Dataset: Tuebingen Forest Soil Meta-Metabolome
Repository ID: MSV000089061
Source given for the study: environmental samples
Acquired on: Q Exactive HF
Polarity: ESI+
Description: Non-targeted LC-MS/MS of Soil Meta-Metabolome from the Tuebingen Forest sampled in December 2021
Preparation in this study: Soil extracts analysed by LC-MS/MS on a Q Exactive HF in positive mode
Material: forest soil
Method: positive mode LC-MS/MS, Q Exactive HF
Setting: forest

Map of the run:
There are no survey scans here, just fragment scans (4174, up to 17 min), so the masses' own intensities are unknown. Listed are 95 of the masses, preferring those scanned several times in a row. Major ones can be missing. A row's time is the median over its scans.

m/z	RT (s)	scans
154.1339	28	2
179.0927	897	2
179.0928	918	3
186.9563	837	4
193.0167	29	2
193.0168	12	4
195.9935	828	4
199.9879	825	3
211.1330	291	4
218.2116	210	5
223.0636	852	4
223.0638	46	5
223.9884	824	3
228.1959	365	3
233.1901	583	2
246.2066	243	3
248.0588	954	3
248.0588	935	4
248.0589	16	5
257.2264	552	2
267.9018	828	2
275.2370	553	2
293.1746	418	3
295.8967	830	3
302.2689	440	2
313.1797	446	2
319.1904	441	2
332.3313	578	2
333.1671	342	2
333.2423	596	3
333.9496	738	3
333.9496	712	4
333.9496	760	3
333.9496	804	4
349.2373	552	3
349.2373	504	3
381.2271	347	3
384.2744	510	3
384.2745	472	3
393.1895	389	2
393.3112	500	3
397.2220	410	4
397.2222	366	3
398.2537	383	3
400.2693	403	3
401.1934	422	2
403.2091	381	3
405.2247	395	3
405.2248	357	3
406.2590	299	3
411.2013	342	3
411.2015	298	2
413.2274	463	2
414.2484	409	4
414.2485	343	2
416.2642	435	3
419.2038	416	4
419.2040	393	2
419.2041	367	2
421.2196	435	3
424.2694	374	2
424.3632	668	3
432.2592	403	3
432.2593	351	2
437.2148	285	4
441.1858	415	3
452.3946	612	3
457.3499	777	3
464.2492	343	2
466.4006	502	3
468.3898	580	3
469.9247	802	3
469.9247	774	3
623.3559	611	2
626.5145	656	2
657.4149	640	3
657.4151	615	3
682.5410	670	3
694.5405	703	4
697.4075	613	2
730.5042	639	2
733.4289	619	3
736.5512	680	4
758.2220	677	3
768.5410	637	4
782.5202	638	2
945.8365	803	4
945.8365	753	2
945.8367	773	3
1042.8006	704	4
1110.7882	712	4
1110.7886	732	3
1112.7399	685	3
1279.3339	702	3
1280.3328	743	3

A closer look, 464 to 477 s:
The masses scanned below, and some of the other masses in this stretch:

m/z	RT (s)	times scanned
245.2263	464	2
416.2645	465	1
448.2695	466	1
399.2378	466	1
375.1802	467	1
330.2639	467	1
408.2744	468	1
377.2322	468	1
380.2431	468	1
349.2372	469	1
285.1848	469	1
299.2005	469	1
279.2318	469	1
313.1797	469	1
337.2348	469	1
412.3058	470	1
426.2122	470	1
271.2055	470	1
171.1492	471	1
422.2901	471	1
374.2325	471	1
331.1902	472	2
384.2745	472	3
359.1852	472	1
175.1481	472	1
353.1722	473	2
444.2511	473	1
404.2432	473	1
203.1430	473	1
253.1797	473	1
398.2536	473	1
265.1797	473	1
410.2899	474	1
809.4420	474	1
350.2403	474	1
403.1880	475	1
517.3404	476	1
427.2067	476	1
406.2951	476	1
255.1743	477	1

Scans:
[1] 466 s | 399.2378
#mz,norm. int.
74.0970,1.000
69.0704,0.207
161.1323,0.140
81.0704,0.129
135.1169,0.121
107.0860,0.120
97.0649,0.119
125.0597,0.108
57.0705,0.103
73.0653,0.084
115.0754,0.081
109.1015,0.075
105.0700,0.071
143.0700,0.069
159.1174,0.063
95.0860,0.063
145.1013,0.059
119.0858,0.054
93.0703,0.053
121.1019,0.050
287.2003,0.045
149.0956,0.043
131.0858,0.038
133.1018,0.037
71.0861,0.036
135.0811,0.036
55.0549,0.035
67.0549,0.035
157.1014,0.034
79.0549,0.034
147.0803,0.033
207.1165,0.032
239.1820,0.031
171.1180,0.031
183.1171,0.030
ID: Composition C21H35O7+; not identified further. Another ion of the same compound would help confirm this.
Fragment ions:
  287.2003 C19H27O2+
  161.1323 C12H17+
  159.1174 C12H15+
  149.0956 C10H13O+
  145.1013 C11H13+
  143.0700 C7H11O3+
  135.1169 C10H15+
  125.0597 C7H9O2+
  119.0858 C9H11+
  115.0754 C6H11O2+
  109.1015 C8H13+
  107.0860 C8H11+
  105.0700 C8H9+
  97.0649 C6H9O+
  95.0860 C7H11+
  93.0703 C7H9+
  81.0704 C6H9+
  73.0653 C4H9O+
  69.0704 C5H9+
  57.0705 C4H9+

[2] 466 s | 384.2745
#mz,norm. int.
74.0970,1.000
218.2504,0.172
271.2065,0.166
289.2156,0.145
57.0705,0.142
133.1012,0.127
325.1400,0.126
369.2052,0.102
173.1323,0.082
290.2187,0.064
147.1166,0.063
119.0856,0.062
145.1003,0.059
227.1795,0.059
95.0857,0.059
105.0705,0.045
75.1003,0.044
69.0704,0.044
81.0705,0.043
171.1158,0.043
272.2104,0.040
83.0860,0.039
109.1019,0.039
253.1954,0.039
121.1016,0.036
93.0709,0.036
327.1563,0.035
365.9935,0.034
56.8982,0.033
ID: Composition C21H38NO5+; not identified further.
Fragment ions:
  271.2065 C19H27O+
  173.1323 C13H17+
  147.1166 C11H15+
  119.0856 C9H11+
  105.0705 C8H9+
  95.0857 C7H11+
  81.0705 C6H9+
  69.0704 C5H9+
  57.0705 C4H9+

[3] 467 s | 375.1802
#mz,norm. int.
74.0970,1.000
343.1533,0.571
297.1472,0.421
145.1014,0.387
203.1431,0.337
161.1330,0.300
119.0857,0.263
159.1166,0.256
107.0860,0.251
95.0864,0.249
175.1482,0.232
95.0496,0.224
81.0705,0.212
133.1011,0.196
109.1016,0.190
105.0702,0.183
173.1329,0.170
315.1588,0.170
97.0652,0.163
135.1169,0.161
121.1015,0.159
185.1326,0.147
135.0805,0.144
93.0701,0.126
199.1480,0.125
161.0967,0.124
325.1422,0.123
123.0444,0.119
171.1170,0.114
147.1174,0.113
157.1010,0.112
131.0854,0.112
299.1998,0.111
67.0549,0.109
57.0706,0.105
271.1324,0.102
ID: Tentative composition C21H27O6+.
Fragment ions:
  315.1588 C19H23O4+ loss of C2H4O2
  203.1431 C14H19O+
  199.1480 C15H19+
  185.1326 C14H17+
  175.1482 C13H19+
  173.1329 C13H17+
  171.1170 C13H15+
  161.1330 C12H17+
  161.0967 C11H13O+
  159.1166 C12H15+
  157.1010 C12H13+
  147.1174 C11H15+
  145.1014 C11H13+
  135.1169 C10H15+
  135.0805 C9H11O+
  131.0854 C10H11+
  123.0444 C7H7O2+
  119.0857 C9H11+
  109.1016 C8H13+
  107.0860 C8H11+
  105.0702 C8H9+
  97.0652 C6H9O+
  95.0864 C7H11+
  95.0496 C6H7O+
  93.0701 C7H9+
  81.0705 C6H9+
  67.0549 C5H7+
  57.0706 C4H9+

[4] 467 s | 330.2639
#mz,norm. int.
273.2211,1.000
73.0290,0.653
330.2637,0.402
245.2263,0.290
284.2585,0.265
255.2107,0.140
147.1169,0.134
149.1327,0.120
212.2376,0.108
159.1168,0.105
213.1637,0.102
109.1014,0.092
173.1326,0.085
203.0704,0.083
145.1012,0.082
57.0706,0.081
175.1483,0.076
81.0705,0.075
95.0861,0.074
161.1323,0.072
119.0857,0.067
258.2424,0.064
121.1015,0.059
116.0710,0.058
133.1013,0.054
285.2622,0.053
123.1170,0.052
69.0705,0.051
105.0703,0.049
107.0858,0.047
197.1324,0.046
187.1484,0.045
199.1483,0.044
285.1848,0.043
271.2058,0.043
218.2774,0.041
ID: Tentative composition C18H36NO4+.
Fragment ions:
  330.2637 precursor
  284.2585 C17H34NO2+ loss of CH2O2
  258.2424 C15H32NO2+ loss of C3H4O2
  213.1637 C16H21+
  212.2376 C14H30N+
  199.1483 C15H19+
  175.1483 C13H19+
  173.1326 C13H17+
  161.1323 C12H17+
  159.1168 C12H15+
  149.1327 C11H17+
  147.1169 C11H15+
  145.1012 C11H13+
  123.1170 C9H15+
  119.0857 C9H11+
  116.0710 C5H10NO2+
  109.1014 C8H13+
  107.0858 C8H11+
  105.0703 C8H9+
  95.0861 C7H11+
  81.0705 C6H9+
  73.0290 C3H5O2+
  69.0705 C5H9+
  57.0706 C4H9+

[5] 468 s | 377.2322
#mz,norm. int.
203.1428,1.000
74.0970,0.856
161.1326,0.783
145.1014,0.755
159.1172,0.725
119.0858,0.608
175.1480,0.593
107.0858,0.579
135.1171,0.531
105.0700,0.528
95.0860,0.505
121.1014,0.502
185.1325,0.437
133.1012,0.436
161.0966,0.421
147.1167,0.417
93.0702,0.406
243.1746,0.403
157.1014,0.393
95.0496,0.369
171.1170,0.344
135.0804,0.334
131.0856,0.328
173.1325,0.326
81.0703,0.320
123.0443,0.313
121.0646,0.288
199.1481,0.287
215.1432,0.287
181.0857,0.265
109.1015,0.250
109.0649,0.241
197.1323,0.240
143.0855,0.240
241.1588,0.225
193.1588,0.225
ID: Composition C22H33O5+; not identified further.
Fragment ions:
  243.1746 C17H23O+
  241.1588 C17H21O+
  215.1432 C15H19O+
  203.1428 C14H19O+
  199.1481 C15H19+
  197.1323 C15H17+
  193.1588 C13H21O+
  185.1325 C14H17+
  181.0857 C10H13O3+
  175.1480 C13H19+
  173.1325 C13H17+
  171.1170 C13H15+
  161.1326 C12H17+
  161.0966 C11H13O+
  159.1172 C12H15+
  157.1014 C12H13+
  147.1167 C11H15+
  145.1014 C11H13+
  143.0855 C11H11+
  135.1171 C10H15+
  135.0804 C9H11O+
  131.0856 C10H11+
  123.0443 C7H7O2+
  121.0646 C8H9O+
  119.0858 C9H11+
  109.1015 C8H13+
  109.0649 C7H9O+
  107.0858 C8H11+
  105.0700 C8H9+
  95.0860 C7H11+
  95.0496 C6H7O+
  93.0702 C7H9+
  81.0703 C6H9+

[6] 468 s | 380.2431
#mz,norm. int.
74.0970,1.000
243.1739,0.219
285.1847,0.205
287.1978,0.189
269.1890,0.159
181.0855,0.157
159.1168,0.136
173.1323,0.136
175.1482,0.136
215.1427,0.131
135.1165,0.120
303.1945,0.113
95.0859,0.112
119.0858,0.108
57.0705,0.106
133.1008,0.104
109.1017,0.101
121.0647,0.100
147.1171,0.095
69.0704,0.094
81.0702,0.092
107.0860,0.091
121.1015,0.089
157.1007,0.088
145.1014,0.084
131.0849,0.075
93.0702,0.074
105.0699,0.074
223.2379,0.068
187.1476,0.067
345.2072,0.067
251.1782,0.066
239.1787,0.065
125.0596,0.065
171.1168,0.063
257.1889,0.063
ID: Composition C21H34NO5+; not identified further.
Fragment ions:
  345.2072 C21H29O4+ loss of H2O + NH3
  285.1847 C19H25O2+
  243.1739 C17H23O+
  215.1427 C15H19O+
  187.1476 C14H19+
  181.0855 C10H13O3+
  175.1482 C13H19+
  173.1323 C13H17+
  171.1168 C13H15+
  159.1168 C12H15+
  157.1007 C12H13+
  147.1171 C11H15+
  145.1014 C11H13+
  135.1165 C10H15+
  131.0849 C10H11+
  125.0596 C7H9O2+
  121.0647 C8H9O+
  119.0858 C9H11+
  109.1017 C8H13+
  107.0860 C8H11+
  105.0699 C8H9+
  95.0859 C7H11+
  93.0702 C7H9+
  81.0702 C6H9+
  69.0704 C5H9+
  57.0705 C4H9+

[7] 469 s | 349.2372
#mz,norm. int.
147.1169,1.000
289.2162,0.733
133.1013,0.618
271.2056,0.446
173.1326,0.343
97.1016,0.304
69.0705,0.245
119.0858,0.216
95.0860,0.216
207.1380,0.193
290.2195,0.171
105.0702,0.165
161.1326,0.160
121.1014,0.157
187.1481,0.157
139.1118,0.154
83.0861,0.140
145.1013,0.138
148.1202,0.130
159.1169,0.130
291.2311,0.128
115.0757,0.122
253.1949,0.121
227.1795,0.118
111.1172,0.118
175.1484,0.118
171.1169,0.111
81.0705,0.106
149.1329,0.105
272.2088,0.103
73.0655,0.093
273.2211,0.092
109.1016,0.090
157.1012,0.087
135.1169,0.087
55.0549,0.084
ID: Level 3: related to the [M+H-H2O]+ ion of 5-(4-acetyloxy-3-hydroxy-2,5,5,8a-tetramethyl-3,4,4a,6,7,8-hexahydronaphthalen-1-yl)-3-methylpentanoic acid, CC(=O)OC1C(O)C(C)=C(CCC(C)CC(=O)O)C2(C)CCCC(C)(C)C12, with -CH2 (-14.0157 Da). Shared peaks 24, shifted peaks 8. That gives C21H33O4+. The formula is firmer than the structure.
Fragment ions:
  289.2162 C19H29O2+ loss of C2H4O2
  271.2056 C19H27O+ loss of C2H6O3
  227.1795 C17H23+
  187.1481 C14H19+
  175.1484 C13H19+
  173.1326 C13H17+
  171.1169 C13H15+
  161.1326 C12H17+
  159.1169 C12H15+
  157.1012 C12H13+
  147.1169 C11H15+
  145.1013 C11H13+
  139.1118 C9H15O+
  119.0858 C9H11+
  115.0757 C6H11O2+
  109.1016 C8H13+
  105.0702 C8H9+
  97.1016 C7H13+
  95.0860 C7H11+
  83.0861 C6H11+
  81.0705 C6H9+
  73.0655 C4H9O+
  69.0705 C5H9+

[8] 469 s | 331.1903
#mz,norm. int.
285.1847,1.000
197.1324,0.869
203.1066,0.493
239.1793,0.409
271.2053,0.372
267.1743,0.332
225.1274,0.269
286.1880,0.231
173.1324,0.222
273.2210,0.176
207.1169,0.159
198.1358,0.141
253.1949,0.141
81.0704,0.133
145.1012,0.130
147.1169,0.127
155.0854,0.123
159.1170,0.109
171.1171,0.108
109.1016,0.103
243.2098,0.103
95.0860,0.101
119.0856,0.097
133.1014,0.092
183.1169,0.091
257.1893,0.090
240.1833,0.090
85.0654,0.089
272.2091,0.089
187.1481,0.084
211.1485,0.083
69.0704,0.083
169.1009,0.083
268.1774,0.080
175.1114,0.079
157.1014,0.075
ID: Composition C20H27O4+; not identified further.
Fragment ions:
  285.1847 C19H25O2+ loss of CH2O2
  267.1743 C19H23O+ loss of CH2O2 + H2O
  253.1949 C19H25+ loss of CH2O4
  239.1793 C18H23+ loss of C2H4O4
  225.1274 C16H17O+
  211.1485 C16H19+
  203.1066 C13H15O2+
  197.1324 C15H17+
  187.1481 C14H19+
  183.1169 C14H15+
  175.1114 C12H15O+
  173.1324 C13H17+
  171.1171 C13H15+
  169.1009 C13H13+
  159.1170 C12H15+
  157.1014 C12H13+
  155.0854 C12H11+
  147.1169 C11H15+
  145.1012 C11H13+
  119.0856 C9H11+
  109.1016 C8H13+
  95.0860 C7H11+
  85.0654 C5H9O+
  81.0704 C6H9+
  69.0704 C5H9+

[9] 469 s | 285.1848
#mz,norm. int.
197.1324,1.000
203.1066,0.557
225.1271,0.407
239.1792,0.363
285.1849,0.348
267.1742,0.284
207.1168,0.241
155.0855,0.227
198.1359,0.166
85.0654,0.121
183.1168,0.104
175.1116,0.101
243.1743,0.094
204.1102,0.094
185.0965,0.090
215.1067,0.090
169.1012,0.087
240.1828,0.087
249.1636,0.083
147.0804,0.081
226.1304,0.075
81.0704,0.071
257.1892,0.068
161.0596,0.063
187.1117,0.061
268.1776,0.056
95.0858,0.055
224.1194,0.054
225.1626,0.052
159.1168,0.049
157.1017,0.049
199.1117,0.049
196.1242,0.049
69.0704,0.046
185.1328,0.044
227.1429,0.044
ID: Composition C19H25O2+; not identified further.
Fragment ions:
  285.1849 precursor
  267.1742 C19H23O+ loss of H2O
  249.1636 C19H21+ loss of 2 H2O
  243.1743 C17H23O+ loss of C2H2O
  239.1792 C18H23+ loss of CH2O2
  227.1429 C16H19O+ loss of C3H6O
  225.1271 C16H17O+ loss of C3H8O
  215.1067 C14H15O2+ loss of C5H10
  207.1168 C16H15+
  203.1066 C13H15O2+ loss of C6H10
  199.1117 C14H15O+ loss of C5H10O
  197.1324 C15H17+ loss of C4H8O2
  187.1117 C13H15O+ loss of C6H10O
  185.1328 C14H17+
  185.0965 C13H13O+
  183.1168 C14H15+
  175.1116 C12H15O+
  169.1012 C13H13+
  161.0596 C10H9O2+
  159.1168 C12H15+
  157.1017 C12H13+
  155.0855 C12H11+
  147.0804 C10H11O+
  95.0858 C7H11+
  85.0654 C5H9O+
  81.0704 C6H9+
  69.0704 C5H9+

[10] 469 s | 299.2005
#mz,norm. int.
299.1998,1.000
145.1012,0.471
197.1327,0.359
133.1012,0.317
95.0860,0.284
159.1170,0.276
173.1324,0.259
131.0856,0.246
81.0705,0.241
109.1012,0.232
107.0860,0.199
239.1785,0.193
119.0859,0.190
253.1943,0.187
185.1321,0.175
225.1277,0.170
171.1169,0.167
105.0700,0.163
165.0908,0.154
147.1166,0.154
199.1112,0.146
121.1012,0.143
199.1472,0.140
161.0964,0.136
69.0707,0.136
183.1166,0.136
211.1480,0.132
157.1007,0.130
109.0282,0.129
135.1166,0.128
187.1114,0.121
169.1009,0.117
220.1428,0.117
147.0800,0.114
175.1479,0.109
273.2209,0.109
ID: Composition C20H27O2+; not identified further.
Fragment ions:
  299.1998 precursor
  225.1277 C16H17O+ loss of C4H10O
  211.1480 C16H19+ loss of C4H8O2
  199.1112 C14H15O+
  197.1327 C15H17+
  187.1114 C13H15O+
  185.1321 C14H17+
  183.1166 C14H15+
  175.1479 C13H19+
  173.1324 C13H17+
  171.1169 C13H15+
  169.1009 C13H13+
  165.0908 C10H13O2+
  161.0964 C11H13O+
  159.1170 C12H15+
  157.1007 C12H13+
  147.1166 C11H15+
  147.0800 C10H11O+
  145.1012 C11H13+
  135.1166 C10H15+
  131.0856 C10H11+
  119.0859 C9H11+
  109.1012 C8H13+
  109.0282 C6H5O2+
  107.0860 C8H11+
  105.0700 C8H9+
  95.0860 C7H11+
  81.0705 C6H9+
  69.0707 C5H9+

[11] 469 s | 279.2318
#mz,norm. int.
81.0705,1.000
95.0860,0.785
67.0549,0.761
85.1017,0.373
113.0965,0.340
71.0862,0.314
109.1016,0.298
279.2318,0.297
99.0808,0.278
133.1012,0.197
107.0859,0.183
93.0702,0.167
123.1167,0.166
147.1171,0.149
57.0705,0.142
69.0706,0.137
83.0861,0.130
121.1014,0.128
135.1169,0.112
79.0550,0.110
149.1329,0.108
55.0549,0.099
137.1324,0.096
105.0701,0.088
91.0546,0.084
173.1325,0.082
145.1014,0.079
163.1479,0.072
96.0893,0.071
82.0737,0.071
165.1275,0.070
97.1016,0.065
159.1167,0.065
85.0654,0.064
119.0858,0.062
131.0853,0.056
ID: Composition C18H31O2+; not identified further. Likely class: Fatty Acyls.
Fragment ions:
  279.2318 precursor
  165.1275 C11H17O+
  163.1479 C12H19+
  149.1329 C11H17+
  147.1171 C11H15+
  145.1014 C11H13+
  137.1324 C10H17+
  135.1169 C10H15+
  131.0853 C10H11+
  123.1167 C9H15+
  119.0858 C9H11+
  113.0965 C7H13O+
  109.1016 C8H13+
  107.0859 C8H11+
  105.0701 C8H9+
  99.0808 C6H11O+
  97.1016 C7H13+
  95.0860 C7H11+
  93.0702 C7H9+
  91.0546 C7H7+
  85.1017 C6H13+
  85.0654 C5H9O+
  83.0861 C6H11+
  81.0705 C6H9+
  79.0550 C6H7+
  71.0862 C5H11+
  69.0706 C5H9+
  67.0549 C5H7+
  57.0705 C4H9+
  55.0549 C4H7+

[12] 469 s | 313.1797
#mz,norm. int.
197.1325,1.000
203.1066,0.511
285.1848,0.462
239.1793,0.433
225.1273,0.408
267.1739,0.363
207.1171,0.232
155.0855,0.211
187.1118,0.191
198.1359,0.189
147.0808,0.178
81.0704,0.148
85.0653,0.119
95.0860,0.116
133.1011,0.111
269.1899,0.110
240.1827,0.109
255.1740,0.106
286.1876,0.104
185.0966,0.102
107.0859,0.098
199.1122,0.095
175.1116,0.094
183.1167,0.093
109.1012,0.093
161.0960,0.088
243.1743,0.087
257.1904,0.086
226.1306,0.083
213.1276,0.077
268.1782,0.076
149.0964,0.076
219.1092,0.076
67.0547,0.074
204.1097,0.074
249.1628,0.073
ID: Composition C20H25O3+; not identified further.
Fragment ions:
  285.1848 C19H25O2+ loss of CO
  269.1899 C19H25O+ loss of CO2
  267.1739 C19H23O+ loss of CH2O2
  257.1904 C18H25O+ loss of C2O2
  255.1740 C18H23O+ loss of C2H2O2
  243.1743 C17H23O+ loss of C3H2O2
  239.1793 C18H23+ loss of C2H2O3
  225.1273 C16H17O+ loss of C4H8O2
  213.1276 C15H17O+
  207.1171 C16H15+
  203.1066 C13H15O2+
  199.1122 C14H15O+
  197.1325 C15H17+
  187.1118 C13H15O+
  185.0966 C13H13O+
  183.1167 C14H15+
  175.1116 C12H15O+
  161.0960 C11H13O+
  155.0855 C12H11+
  149.0964 C10H13O+
  147.0808 C10H11O+
  109.1012 C8H13+
  107.0859 C8H11+
  95.0860 C7H11+
  85.0653 C5H9O+
  81.0704 C6H9+
  67.0547 C5H7+

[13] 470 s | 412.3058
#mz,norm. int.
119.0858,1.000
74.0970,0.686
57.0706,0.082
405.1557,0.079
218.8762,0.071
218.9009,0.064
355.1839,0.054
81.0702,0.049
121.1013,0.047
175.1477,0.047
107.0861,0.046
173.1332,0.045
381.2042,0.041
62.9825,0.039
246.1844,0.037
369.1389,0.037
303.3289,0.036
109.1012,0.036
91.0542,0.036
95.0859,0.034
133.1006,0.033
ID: Composition C23H42NO5+; not identified further.
Fragment ions:
  175.1477 C13H19+
  173.1332 C13H17+
  119.0858 C9H11+
  107.0861 C8H11+
  81.0702 C6H9+
  74.0970 C4H12N+
  57.0706 C4H9+

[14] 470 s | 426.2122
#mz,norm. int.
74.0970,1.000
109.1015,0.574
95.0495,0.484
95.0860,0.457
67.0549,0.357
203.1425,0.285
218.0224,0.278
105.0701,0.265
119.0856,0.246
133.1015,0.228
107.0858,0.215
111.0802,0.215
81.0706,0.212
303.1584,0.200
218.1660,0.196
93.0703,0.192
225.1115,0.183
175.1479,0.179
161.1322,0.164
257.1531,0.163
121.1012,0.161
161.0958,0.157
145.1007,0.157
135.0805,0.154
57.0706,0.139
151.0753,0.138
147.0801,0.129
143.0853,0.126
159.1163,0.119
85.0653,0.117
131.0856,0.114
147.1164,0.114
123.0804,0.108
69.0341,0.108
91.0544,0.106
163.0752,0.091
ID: Tentative composition C21H32NO8+.
Fragment ions:
  218.0224 C11H6O5+•
  203.1425 C14H19O+
  175.1479 C13H19+
  163.0752 C10H11O2+
  161.1322 C12H17+
  161.0958 C11H13O+
  159.1163 C12H15+
  151.0753 C9H11O2+
  147.1164 C11H15+
  147.0801 C10H11O+
  145.1007 C11H13+
  143.0853 C11H11+
  135.0805 C9H11O+
  131.0856 C10H11+
  123.0804 C8H11O+
  119.0856 C9H11+
  111.0802 C7H11O+
  109.1015 C8H13+
  107.0858 C8H11+
  105.0701 C8H9+
  95.0860 C7H11+
  95.0495 C6H7O+
  93.0703 C7H9+
  91.0544 C7H7+
  85.0653 C5H9O+
  81.0706 C6H9+
  69.0341 C4H5O+
  67.0549 C5H7+
  57.0706 C4H9+

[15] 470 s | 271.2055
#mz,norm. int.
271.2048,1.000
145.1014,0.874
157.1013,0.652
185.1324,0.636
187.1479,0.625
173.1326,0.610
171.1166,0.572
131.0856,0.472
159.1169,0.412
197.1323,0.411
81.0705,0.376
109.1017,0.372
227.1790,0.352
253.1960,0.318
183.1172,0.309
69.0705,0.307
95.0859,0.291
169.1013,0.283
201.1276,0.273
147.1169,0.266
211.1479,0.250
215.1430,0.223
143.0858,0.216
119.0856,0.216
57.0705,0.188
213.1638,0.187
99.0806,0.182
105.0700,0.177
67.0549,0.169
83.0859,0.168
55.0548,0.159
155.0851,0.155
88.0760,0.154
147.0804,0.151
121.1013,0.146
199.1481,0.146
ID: Level 4: C19H27O+.
Fragment ions:
  271.2048 precursor
  253.1960 C19H25+ loss of H2O
  227.1790 C17H23+ loss of C2H4O
  215.1430 C15H19O+ loss of C4H8
  213.1638 C16H21+ loss of C3H6O
  211.1479 C16H19+ loss of C3H8O
  201.1276 C14H17O+ loss of C5H10
  199.1481 C15H19+ loss of C4H8O
  197.1323 C15H17+ loss of C4H10O
  187.1479 C14H19+ loss of C5H8O
  185.1324 C14H17+ loss of C5H10O
  183.1172 C14H15+ loss of C5H12O
  173.1326 C13H17+ loss of C6H10O
  171.1166 C13H15+
  169.1013 C13H13+
  159.1169 C12H15+
  157.1013 C12H13+
  155.0851 C12H11+
  147.1169 C11H15+
  147.0804 C10H11O+
  145.1014 C11H13+
  143.0858 C11H11+
  131.0856 C10H11+
  119.0856 C9H11+
  109.1017 C8H13+
  105.0700 C8H9+
  99.0806 C6H11O+
  95.0859 C7H11+
  83.0859 C6H11+
  81.0705 C6H9+
  69.0705 C5H9+
  67.0549 C5H7+
  57.0705 C4H9+
  55.0548 C4H7+

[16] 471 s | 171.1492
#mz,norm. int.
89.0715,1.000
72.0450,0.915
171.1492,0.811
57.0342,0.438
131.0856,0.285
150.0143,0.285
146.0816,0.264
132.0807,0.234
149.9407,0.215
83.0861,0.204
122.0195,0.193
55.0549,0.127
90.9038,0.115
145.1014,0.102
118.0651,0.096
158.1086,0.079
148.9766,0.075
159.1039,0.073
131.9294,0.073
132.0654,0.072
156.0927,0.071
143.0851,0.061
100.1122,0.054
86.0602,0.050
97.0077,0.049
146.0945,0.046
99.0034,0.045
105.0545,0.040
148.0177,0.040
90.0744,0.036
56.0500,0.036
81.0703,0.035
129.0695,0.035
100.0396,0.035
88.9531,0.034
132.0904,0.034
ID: Ion C9H19N2O+, likely [M+H]+ of C9H18N2O; structure open.
Fragment ions:
  171.1492 precursor
  100.1122 C6H14N+ loss of C3H5NO
  89.0715 C3H9N2O+ loss of C6H10
  86.0602 C4H8NO+ loss of C5H11N
  83.0861 C6H11+ loss of C3H8N2O
  72.0450 C3H6NO+ loss of C6H13N
  57.0342 C3H5O+
  55.0549 C4H7+

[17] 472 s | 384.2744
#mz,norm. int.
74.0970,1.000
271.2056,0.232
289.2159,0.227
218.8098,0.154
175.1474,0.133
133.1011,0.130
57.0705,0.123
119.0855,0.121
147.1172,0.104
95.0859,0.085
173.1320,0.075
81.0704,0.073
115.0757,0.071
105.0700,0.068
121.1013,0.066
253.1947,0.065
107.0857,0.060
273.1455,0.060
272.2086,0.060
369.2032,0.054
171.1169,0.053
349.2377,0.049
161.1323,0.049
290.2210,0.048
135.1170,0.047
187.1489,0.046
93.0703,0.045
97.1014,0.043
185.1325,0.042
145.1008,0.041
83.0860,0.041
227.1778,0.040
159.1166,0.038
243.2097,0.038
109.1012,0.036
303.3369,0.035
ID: Composition C21H38NO5+; not identified further.
Fragment ions:
  349.2377 C21H33O4+ loss of H2O + NH3
  289.2159 C19H29O2+
  271.2056 C19H27O+
  253.1947 C19H25+
  187.1489 C14H19+
  185.1325 C14H17+
  173.1320 C13H17+
  171.1169 C13H15+
  161.1323 C12H17+
  147.1172 C11H15+
  145.1008 C11H13+
  135.1170 C10H15+
  119.0855 C9H11+
  115.0757 C6H11O2+
  107.0857 C8H11+
  105.0700 C8H9+
  97.1014 C7H13+
  95.0859 C7H11+
  93.0703 C7H9+
  83.0860 C6H11+
  81.0704 C6H9+
  57.0705 C4H9+

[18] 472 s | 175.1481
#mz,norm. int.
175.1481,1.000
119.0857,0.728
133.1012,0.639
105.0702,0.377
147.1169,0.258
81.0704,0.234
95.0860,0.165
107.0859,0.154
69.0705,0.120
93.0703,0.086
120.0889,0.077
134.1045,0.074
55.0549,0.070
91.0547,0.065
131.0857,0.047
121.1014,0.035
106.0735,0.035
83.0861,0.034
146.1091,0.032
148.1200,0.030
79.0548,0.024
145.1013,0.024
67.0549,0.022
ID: Composition C13H19+; not identified further.
Possible structures for C13H20O [M+H-H2O]+ (probability):
  2,5,5-trimethyl-1,3,6,7-tetrahydronaphthalen-2-ol, CC1(O)CC=C2C(=CCCC2(C)C)C1, p=0.12
  CC1=CC2=CC(O)CC(C)(C)C2CC1 (in silico), p=0.03
  none of these, p=0.85
Fragment ions:
  175.1481 precursor
  147.1169 C11H15+ loss of C2H4
  131.0857 C10H11+ loss of C3H8
  119.0857 C9H11+ loss of C4H8
  107.0859 C8H11+ loss of C5H8
  105.0702 C8H9+ loss of C5H10
  95.0860 C7H11+ loss of C6H8
  93.0703 C7H9+ loss of C6H10
  91.0547 C7H7+ loss of C6H12
  83.0861 C6H11+ loss of C7H8
  81.0704 C6H9+ loss of C7H10
  69.0705 C5H9+
  55.0549 C4H7+

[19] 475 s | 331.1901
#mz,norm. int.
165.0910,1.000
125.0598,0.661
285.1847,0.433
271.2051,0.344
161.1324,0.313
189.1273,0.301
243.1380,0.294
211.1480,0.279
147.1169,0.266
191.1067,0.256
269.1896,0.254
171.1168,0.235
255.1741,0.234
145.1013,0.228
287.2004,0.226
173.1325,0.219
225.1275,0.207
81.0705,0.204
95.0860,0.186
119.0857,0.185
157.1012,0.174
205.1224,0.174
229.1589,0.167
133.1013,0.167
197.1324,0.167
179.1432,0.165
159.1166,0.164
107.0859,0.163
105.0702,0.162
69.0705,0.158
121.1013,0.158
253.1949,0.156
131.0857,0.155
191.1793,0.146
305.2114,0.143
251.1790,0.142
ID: Composition C20H27O4+; not identified further.
Fragment ions:
  287.2004 C19H27O2+ loss of CO2
  285.1847 C19H25O2+ loss of CH2O2
  269.1896 C19H25O+ loss of CH2O3
  255.1741 C18H23O+ loss of C2H4O3
  253.1949 C19H25+ loss of CH2O4
  251.1790 C19H23+ loss of CH4O4
  243.1380 C16H19O2+ loss of C4H8O2
  229.1589 C16H21O+
  225.1275 C16H17O+
  211.1480 C16H19+
  205.1224 C13H17O2+
  197.1324 C15H17+
  191.1793 C14H23+
  191.1067 C12H15O2+
  189.1273 C13H17O+
  179.1432 C12H19O+
  173.1325 C13H17+
  171.1168 C13H15+
  165.0910 C10H13O2+
  161.1324 C12H17+
  159.1166 C12H15+
  157.1012 C12H13+
  147.1169 C11H15+
  145.1013 C11H13+
  131.0857 C10H11+
  125.0598 C7H9O2+
  119.0857 C9H11+
  107.0859 C8H11+
  105.0702 C8H9+
  95.0860 C7H11+
  81.0705 C6H9+
  69.0705 C5H9+

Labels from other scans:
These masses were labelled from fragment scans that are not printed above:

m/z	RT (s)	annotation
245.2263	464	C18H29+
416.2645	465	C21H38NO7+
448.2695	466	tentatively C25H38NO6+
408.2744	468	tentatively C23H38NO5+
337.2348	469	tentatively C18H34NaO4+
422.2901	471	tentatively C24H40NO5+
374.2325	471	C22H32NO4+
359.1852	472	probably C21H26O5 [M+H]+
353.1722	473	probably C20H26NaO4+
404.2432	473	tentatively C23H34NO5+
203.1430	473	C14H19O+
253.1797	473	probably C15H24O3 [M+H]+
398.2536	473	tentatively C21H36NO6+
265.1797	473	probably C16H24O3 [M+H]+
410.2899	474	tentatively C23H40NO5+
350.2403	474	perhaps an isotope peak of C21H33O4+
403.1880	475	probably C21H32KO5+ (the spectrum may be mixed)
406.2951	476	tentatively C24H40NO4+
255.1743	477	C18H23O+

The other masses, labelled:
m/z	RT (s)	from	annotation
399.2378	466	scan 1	probably C21H35O7+
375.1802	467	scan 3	tentatively C21H27O6+
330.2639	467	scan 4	tentatively C18H36NO4+
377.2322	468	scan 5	C22H33O5+
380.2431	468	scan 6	C21H34NO5+
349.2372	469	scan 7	C21H33O4+
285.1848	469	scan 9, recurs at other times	C19H25O2+ (perhaps background, or a peak's tail)
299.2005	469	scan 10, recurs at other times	C20H27O2+ (perhaps background, or a peak's tail)
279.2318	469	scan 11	C18H31O2+
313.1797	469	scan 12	C20H25O3+
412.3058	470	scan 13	C23H42NO5+
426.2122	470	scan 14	tentatively C21H32NO8+
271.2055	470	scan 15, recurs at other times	C19H27O+ (perhaps background, or a peak's tail)
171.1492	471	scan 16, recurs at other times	probably C9H18N2O [M+H]+ (perhaps background, or a peak's tail)
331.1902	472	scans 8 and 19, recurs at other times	C20H27O4+ (perhaps background, or a peak's tail)
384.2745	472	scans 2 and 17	C21H38NO5+
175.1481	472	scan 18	C13H19+
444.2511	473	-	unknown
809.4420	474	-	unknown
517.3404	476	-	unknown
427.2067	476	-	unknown